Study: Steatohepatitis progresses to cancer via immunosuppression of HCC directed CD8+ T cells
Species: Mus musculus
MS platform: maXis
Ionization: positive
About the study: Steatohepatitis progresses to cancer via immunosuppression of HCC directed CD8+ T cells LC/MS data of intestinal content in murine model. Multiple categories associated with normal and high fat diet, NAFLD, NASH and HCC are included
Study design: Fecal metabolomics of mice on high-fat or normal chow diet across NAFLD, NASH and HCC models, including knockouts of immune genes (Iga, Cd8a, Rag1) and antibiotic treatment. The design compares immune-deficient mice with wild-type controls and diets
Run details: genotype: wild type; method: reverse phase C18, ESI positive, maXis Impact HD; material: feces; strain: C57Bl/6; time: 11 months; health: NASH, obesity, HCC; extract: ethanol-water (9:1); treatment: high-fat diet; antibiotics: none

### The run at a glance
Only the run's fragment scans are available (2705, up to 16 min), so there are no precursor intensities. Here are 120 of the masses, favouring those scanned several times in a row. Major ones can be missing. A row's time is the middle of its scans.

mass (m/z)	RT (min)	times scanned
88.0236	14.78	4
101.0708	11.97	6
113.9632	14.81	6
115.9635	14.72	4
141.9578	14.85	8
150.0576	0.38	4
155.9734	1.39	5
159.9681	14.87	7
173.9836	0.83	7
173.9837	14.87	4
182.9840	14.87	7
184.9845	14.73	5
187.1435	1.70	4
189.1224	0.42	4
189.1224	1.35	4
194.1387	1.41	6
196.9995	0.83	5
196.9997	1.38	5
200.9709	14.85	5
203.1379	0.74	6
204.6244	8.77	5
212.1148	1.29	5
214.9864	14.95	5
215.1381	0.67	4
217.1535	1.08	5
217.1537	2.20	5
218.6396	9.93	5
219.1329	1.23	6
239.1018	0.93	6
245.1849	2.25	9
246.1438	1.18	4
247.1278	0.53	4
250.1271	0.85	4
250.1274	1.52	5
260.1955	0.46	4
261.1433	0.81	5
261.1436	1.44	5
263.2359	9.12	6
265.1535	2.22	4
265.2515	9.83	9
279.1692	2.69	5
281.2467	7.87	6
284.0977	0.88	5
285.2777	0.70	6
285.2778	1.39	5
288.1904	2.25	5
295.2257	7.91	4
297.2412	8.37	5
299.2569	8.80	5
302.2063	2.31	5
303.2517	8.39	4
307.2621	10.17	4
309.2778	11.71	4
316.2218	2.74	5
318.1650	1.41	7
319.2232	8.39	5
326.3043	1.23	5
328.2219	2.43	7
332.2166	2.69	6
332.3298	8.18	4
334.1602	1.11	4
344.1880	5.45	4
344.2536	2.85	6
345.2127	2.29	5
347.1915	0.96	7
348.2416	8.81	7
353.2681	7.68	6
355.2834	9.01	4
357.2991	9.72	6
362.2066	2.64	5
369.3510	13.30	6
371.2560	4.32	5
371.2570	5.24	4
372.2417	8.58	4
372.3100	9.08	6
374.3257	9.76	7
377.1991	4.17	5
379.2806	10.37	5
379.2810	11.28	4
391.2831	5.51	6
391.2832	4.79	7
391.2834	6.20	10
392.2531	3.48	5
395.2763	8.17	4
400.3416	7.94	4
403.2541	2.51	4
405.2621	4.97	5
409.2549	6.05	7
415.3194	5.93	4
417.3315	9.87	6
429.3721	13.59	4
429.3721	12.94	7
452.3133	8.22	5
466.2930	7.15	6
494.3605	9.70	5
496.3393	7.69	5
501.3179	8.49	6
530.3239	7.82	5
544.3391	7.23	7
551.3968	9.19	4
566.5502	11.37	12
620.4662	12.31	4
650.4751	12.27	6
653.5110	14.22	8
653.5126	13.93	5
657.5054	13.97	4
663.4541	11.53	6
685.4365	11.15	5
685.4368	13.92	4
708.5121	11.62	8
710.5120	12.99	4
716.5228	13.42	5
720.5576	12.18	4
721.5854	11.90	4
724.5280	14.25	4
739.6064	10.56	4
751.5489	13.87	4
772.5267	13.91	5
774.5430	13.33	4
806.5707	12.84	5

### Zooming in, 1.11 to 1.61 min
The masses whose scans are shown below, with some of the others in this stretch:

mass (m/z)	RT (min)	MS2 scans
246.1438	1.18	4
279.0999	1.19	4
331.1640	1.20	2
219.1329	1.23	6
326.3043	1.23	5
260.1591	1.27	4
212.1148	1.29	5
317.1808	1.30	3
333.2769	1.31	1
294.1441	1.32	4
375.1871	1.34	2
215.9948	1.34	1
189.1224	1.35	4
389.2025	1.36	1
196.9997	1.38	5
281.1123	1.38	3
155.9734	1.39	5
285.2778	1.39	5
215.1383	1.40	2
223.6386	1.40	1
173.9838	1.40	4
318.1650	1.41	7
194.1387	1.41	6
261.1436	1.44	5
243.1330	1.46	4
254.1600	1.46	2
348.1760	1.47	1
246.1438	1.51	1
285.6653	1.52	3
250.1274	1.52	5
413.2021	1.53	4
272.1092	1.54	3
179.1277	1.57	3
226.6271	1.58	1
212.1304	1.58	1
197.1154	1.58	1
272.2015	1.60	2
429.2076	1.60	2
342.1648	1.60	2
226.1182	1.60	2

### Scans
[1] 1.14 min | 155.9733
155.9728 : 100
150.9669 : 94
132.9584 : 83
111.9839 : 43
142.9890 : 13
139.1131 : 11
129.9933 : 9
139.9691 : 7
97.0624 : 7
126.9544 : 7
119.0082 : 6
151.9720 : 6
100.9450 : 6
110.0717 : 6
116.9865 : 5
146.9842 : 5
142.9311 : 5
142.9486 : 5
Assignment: Reads as inorganic or metal-containing ion. Confidence 0.80.

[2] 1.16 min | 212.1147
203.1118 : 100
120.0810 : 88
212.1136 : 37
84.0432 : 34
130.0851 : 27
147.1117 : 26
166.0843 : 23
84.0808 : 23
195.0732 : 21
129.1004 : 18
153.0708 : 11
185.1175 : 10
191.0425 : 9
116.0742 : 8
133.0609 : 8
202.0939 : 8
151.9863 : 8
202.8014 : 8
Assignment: Low-mass fragments fit 147.1117 C6H15N2O2+, 120.0810 C8H10N+, 84.0808 C5H10N+.

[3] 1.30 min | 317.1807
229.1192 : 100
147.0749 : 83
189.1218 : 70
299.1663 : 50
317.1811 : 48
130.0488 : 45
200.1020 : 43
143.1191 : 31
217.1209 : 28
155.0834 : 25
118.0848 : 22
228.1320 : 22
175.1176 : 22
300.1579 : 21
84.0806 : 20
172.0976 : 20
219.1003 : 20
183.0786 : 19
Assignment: Ion C13H25N4O5+, likely [M+H]+ of C13H24N4O5; structure open. This scan alone may not settle the call. Confidence 0.72.
Peak formulas, by exact mass: 84.0806 C5H10N+; 130.0488 C5H8NO3+; 147.0749 C5H11N2O3+; 172.0976 C8H14NO3+; 175.1176 C6H15N4O2+; 183.0786 C11H9N3+•; 189.1218 C8H17N2O3+; 200.1020 C8H14N3O3+; 217.1209 C12H15N3O+•; 219.1003 C11H13N3O2+•; 228.1320 C10H18N3O3+ loss of C3H7NO2; 229.1192 C10H17N2O4+ loss of C3H8N2O; 317.1811 precursor

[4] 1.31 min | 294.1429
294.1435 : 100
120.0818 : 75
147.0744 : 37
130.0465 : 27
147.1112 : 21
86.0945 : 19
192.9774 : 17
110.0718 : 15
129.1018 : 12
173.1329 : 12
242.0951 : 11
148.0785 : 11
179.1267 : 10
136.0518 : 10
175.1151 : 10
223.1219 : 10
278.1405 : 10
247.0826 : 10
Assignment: Composition C14H20N3O4+; not identified further. This scan alone may not settle the call.

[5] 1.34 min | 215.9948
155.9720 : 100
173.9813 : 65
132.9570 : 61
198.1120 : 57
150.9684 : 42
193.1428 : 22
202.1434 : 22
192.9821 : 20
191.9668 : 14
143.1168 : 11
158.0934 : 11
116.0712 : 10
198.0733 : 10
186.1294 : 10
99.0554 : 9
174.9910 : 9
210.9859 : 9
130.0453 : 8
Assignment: Reads as inorganic or metal-containing ion. This scan alone may not settle the call. Confidence 0.78.

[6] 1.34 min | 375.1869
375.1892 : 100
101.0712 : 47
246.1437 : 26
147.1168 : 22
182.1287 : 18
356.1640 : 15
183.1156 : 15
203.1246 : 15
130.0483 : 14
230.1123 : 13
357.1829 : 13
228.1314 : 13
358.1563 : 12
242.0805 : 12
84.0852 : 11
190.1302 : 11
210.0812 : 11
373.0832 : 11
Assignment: Best ion formula, uncertain: C15H27N4O7+. This scan alone may not settle the call. Confidence 0.78.
Peak formulas, by exact mass: 101.0712 C4H9N2O+; 147.1168 C11H15+; 182.1287 C9H16N3O+; 230.1123 C9H16N3O4+; 242.0805 C14H12NO3+; 246.1437 C10H20N3O4+; 375.1892 precursor

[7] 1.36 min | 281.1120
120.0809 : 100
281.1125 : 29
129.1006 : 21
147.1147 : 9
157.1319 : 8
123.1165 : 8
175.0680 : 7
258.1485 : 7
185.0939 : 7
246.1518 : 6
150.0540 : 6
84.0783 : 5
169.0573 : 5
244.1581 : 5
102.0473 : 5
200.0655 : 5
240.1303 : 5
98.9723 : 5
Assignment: Best ion formula, uncertain: C13H17N2O5+. Confidence 0.58. Likely class: Carboxylic acids and derivatives.
Possible structures for C13H16N2O5 [M+H]+ (probability): H-phe-asp-oh, NC(Cc1ccccc1)C(=O)NC(CC(=O)O)C(=O)O: 0.43; Asp-Phe, NC(CC(=O)O)C(=O)NC(Cc1ccccc1)C(=O)O: 0.03; none of these: 0.54
Peak formulas, by exact mass: 120.0809 C8H10N+; 123.1165 C9H15+; 150.0540 C8H8NO2+; 281.1125 precursor

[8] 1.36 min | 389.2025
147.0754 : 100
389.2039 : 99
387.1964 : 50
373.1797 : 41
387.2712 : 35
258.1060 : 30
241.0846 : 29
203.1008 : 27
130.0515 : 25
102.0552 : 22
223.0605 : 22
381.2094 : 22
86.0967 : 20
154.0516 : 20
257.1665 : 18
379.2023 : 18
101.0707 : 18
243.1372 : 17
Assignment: Ion C16H29N4O7+, likely [M+H]+ of C16H28N4O7; structure open. This scan alone may not settle the call. Confidence 0.71.
Possible structures for C16H28N4O7 [M+H]+ (probability): Leu-Glu-Gln, CC(C)CC(N)C(=O)NC(CCC(=O)O)C(=O)NC(CCC(N)=O)C(=O)O: 0.14; Ile-Glu-Gln, CCC(C)C(N)C(=O)NC(CCC(=O)O)C(=O)NC(CCC(N)=O)C(=O)O: 0.08; none of these: 0.78
Peak formulas, by exact mass: 86.0967 C5H12N+; 101.0707 C4H9N2O+; 102.0552 C4H8NO2+; 130.0515 C8H6N2+•; 147.0754 C5H11N2O3+; 154.0516 C10H6N2+•; 203.1008 C8H15N2O4+; 243.1372 C14H17N3O+•; 258.1060 C10H16N3O5+; 389.2039 precursor

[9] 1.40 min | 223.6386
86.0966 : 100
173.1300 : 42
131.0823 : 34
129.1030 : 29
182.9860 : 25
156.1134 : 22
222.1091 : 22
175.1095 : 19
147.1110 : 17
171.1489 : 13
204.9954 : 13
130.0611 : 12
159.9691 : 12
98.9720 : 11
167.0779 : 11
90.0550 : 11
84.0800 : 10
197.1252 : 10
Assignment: Not annotated.

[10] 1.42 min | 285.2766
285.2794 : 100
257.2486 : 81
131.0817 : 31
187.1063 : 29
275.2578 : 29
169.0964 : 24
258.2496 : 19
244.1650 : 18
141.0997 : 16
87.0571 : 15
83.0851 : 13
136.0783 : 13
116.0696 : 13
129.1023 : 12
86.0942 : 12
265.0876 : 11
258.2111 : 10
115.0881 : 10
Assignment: Low-mass fragments fit 83.0851 C6H11+.

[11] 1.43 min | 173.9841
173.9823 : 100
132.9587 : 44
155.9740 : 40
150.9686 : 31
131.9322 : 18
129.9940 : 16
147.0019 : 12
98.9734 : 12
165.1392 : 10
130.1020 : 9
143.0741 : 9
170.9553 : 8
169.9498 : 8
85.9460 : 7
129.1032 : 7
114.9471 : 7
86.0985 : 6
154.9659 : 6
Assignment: Losses from the precursor: H2O to 155.9740, CO2 to 129.9940.

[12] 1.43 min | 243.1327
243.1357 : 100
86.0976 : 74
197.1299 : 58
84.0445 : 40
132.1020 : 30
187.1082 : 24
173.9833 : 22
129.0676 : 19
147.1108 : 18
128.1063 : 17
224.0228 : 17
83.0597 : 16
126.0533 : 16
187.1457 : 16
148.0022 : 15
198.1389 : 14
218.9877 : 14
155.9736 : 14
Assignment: Low-mass fragments fit 84.0445 C4H6NO+, 83.0597 C4H7N2+.

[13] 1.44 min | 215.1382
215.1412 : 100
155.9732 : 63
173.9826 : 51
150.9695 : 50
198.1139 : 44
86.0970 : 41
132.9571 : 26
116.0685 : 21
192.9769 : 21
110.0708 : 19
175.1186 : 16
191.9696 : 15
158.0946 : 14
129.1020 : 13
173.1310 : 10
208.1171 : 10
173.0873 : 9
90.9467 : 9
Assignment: Losses from the precursor: C5H7NO3 to 86.0970. Low-mass fragments fit 86.0970 C5H12N+.

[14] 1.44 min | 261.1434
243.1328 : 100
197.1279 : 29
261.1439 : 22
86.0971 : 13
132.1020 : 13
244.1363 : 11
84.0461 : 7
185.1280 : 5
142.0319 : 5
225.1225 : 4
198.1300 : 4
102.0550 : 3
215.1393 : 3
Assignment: Tentatively Glu-Leu, CC(C)CC(NC(=O)C(N)CCC(=O)O)C(=O)O or a related isomer (C11H20N2O5, [M+H]+). Confidence 0.50.
Possible structures for C11H20N2O5 [M+H]+ (probability): Glu-Leu, CC(C)CC(NC(=O)C(N)CCC(=O)O)C(=O)O: 0.18; glutamylisoleucine, CCC(C)C(NC(=O)C(N)CCC(=O)O)C(=O)O: 0.14; gamma-Glutamylleucine, CC(C)CC(NC(=O)CCC(N)C(=O)O)C(=O)O: 0.05; none of these: 0.63
Peak formulas, by exact mass: 86.0971 C5H12N+; 132.1020 C6H14NO2+; 185.1280 C9H17N2O2+ loss of C2H4O3; 197.1279 C10H17N2O2+ loss of CH2O2 + H2O; 225.1225 C11H17N2O3+ loss of 2 H2O; 243.1328 C11H19N2O4+ loss of H2O; 261.1439 precursor

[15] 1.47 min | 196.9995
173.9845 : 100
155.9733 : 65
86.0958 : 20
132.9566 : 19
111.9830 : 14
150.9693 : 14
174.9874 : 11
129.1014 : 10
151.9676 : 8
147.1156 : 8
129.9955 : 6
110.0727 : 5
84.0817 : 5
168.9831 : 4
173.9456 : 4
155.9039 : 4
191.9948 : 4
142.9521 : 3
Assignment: Reads as inorganic or metal-containing ion. Confidence 0.80.

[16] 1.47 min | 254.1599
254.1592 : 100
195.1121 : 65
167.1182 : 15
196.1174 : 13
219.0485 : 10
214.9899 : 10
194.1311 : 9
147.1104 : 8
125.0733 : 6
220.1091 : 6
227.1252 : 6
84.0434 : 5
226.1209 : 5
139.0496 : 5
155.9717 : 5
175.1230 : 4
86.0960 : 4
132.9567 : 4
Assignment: Ion C11H20N5O2+, likely [M+H]+ of C11H19N5O2; structure open. Confidence 0.89. Likely class: Carboxylic acids and derivatives. This scan alone may not settle the call.
Possible structures for C11H19N5O2 [M+H]+ (probability): Verpacamide A, NC(N)=NCCCC1NC(=O)C2CCCN2C1=O: 0.41; none of these: 0.59
Peak formulas, by exact mass: 84.0434 C4H6NO+; 86.0960 C5H12N+; 139.0496 C6H7N2O2+; 167.1182 C9H15N2O+ loss of C2H5N3O; 195.1121 C10H15N2O2+ loss of CH5N3; 254.1592 precursor

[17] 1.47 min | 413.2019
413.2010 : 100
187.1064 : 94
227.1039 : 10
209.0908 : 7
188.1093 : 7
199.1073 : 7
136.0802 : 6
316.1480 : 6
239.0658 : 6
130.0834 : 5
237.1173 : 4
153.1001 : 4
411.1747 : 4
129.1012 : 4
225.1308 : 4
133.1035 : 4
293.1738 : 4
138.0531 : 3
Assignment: Ion C18H29N4O7+, likely [M+H]+ of C18H28N4O7; structure open. This scan alone may not settle the call. Confidence 0.91.
Possible structures for C18H28N4O7 [M+H]+ (probability): CC(NC(=O)C1CCCN1C(=O)C(CCC(=O)O)NC(=O)C1CCCN1)C(=O)O (in silico): 0.15; none of these: 0.85
Peak formulas, by exact mass: 129.1012 C6H13N2O+; 187.1064 C8H15N2O3+; 199.1073 C9H15N2O3+; 209.0908 C10H13N2O3+; 227.1039 C13H13N3O+•; 237.1173 C7H17N4O5+; 239.0658 C10H11N2O5+; 316.1480 C13H22N3O6+ loss of C5H7NO; 413.2010 precursor

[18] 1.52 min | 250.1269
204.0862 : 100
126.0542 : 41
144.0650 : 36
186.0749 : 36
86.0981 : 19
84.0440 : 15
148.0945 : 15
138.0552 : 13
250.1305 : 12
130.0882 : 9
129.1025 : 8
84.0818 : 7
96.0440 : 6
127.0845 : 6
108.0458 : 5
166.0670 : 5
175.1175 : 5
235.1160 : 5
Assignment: [M+H]+ of C10H19NO6; best candidate, uncertain: CCOC1OC(CO)C(O)C(O)C1NC(C)=O. Confidence 0.58. Likely class: Organooxygen compounds.
Possible structures for C10H19NO6 [M+H]+ (probability): CCOC1OC(CO)C(O)C(O)C1NC(C)=O: 0.58; none of these: 0.42
Peak formulas, by exact mass: 84.0440 C4H6NO+; 96.0440 C5H6NO+; 126.0542 C6H8NO2+; 138.0552 C7H8NO2+; 144.0650 C6H10NO3+; 186.0749 C8H12NO4+; 204.0862 C8H14NO5+ loss of C2H6O; 250.1305 precursor

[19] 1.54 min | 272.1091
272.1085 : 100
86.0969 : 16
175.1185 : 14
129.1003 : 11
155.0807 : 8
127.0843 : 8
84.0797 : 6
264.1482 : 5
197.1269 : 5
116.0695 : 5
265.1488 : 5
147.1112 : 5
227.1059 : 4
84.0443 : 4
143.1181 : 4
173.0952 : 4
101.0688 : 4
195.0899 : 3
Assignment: Elutes with scan 18, and the two masses fit one molecule, C10H19NO6, as [M+H]+ there and [M+Na]+ here. The ion is then C10H19NNaO6+.

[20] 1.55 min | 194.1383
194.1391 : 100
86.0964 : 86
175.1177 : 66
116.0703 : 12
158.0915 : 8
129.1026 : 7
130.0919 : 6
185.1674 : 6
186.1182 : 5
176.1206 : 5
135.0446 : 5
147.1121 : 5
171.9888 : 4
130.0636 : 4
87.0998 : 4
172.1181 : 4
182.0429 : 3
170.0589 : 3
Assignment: Low-mass fragments fit 147.1121 C6H15N2O2+, 129.1026 C6H13N2O+, 86.0964 C5H12N+.

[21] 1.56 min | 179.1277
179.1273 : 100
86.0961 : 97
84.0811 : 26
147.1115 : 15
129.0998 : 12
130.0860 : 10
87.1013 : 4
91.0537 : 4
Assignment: Low-mass fragments fit 86.0961 C5H12N+, 84.0811 C5H10N+.

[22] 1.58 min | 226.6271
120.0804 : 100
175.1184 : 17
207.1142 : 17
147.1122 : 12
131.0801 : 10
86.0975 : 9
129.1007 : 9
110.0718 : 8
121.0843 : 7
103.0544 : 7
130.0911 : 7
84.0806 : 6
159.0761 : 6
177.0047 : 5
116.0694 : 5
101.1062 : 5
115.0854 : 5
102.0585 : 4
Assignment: Unassigned.

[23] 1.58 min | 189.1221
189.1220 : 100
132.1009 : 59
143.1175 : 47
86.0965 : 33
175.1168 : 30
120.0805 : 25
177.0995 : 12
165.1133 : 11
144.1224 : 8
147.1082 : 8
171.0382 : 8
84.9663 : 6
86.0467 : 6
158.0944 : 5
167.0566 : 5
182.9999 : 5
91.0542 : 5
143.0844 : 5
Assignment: Tentatively Gly-Leu, CC(C)CC(NC(=O)CN)C(=O)O or a related isomer (C8H16N2O3, [M+H]+). Confidence 0.56. Likely class: Carboxylic acids and derivatives.
Peak formulas, by exact mass: 86.0965 C5H12N+; 91.0542 C7H7+; 132.1009 C6H14NO2+ loss of C2H3NO; 143.1175 C7H15N2O+ loss of CH2O2; 189.1220 precursor

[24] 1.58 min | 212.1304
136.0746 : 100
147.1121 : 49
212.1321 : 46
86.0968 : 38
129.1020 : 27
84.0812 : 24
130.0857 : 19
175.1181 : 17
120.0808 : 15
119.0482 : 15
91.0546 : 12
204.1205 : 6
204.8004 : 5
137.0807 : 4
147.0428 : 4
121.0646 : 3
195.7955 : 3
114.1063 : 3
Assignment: Low-mass fragments fit 91.0546 C7H7+, 86.0968 C5H12N+, 84.0812 C5H10N+.

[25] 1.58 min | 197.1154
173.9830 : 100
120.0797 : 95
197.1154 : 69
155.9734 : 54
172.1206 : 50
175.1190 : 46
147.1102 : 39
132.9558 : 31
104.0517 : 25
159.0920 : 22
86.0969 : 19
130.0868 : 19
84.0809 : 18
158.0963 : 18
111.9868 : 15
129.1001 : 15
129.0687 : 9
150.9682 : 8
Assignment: Low-mass fragments fit 130.0868 C6H12NO2+, 86.0969 C5H12N+.

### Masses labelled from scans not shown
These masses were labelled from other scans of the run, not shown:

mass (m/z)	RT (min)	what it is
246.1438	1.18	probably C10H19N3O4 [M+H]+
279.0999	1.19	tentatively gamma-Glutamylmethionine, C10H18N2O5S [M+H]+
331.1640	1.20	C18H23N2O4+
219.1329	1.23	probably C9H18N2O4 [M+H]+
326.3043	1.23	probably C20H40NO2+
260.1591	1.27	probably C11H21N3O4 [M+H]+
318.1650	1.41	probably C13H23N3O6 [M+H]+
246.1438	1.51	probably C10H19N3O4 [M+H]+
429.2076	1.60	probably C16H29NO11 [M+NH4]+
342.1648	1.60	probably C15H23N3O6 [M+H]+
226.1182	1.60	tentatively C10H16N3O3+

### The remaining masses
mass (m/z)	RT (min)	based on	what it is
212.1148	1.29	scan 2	unlabelled
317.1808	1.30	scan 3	probably C13H24N4O5 [M+H]+
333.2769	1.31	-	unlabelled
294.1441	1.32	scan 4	probably C14H20N3O4+
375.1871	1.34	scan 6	tentatively C15H27N4O7+
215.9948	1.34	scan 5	probably an inorganic or metal-containing ion
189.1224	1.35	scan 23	tentatively Gly-Leu or an isomer, C8H16N2O3 [M+H]+
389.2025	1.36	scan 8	probably C16H28N4O7 [M+H]+
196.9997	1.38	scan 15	probably an inorganic or metal-containing ion
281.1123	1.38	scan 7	tentatively C13H17N2O5+
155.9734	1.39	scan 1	probably an inorganic or metal-containing ion
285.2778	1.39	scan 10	unlabelled
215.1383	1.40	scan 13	unlabelled
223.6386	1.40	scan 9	unlabelled
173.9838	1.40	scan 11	unlabelled
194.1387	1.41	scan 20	unlabelled
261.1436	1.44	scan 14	tentatively Glu-Leu or an isomer, C11H20N2O5 [M+H]+
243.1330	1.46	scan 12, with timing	probably [M+H-H2O]+ of the molecule that gives 261.1436 (tentatively Glu-Leu or an isomer)
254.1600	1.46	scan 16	probably C11H19N5O2 [M+H]+
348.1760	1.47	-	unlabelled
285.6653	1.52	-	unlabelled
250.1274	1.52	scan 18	tentatively CCOC1OC(CO)C(O)C(O)C1NC(C)=O, C10H19NO6 [M+H]+
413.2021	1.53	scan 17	probably C18H28N4O7 [M+H]+
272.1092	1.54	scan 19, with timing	probably [M+Na]+ of the molecule that gives 250.1274 (tentatively CCOC1OC(CO)C(O)C(O)C1NC(C)=O)
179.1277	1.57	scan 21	unlabelled
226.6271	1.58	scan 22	unlabelled
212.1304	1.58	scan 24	unlabelled
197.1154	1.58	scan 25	unlabelled
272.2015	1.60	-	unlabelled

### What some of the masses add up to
- At 1.44 min, 2 masses probably come from one molecule, tentatively Glu-Leu or an isomer (C11H20N2O5): 261.1436 [M+H]+ and 243.1330 [M+H-H2O]+.
- At 1.52 min, 2 masses probably come from one molecule, tentatively CCOC1OC(CO)C(O)C(O)C1NC(C)=O (C10H19NO6): 250.1274 [M+H]+ and 272.1092 [M+Na]+.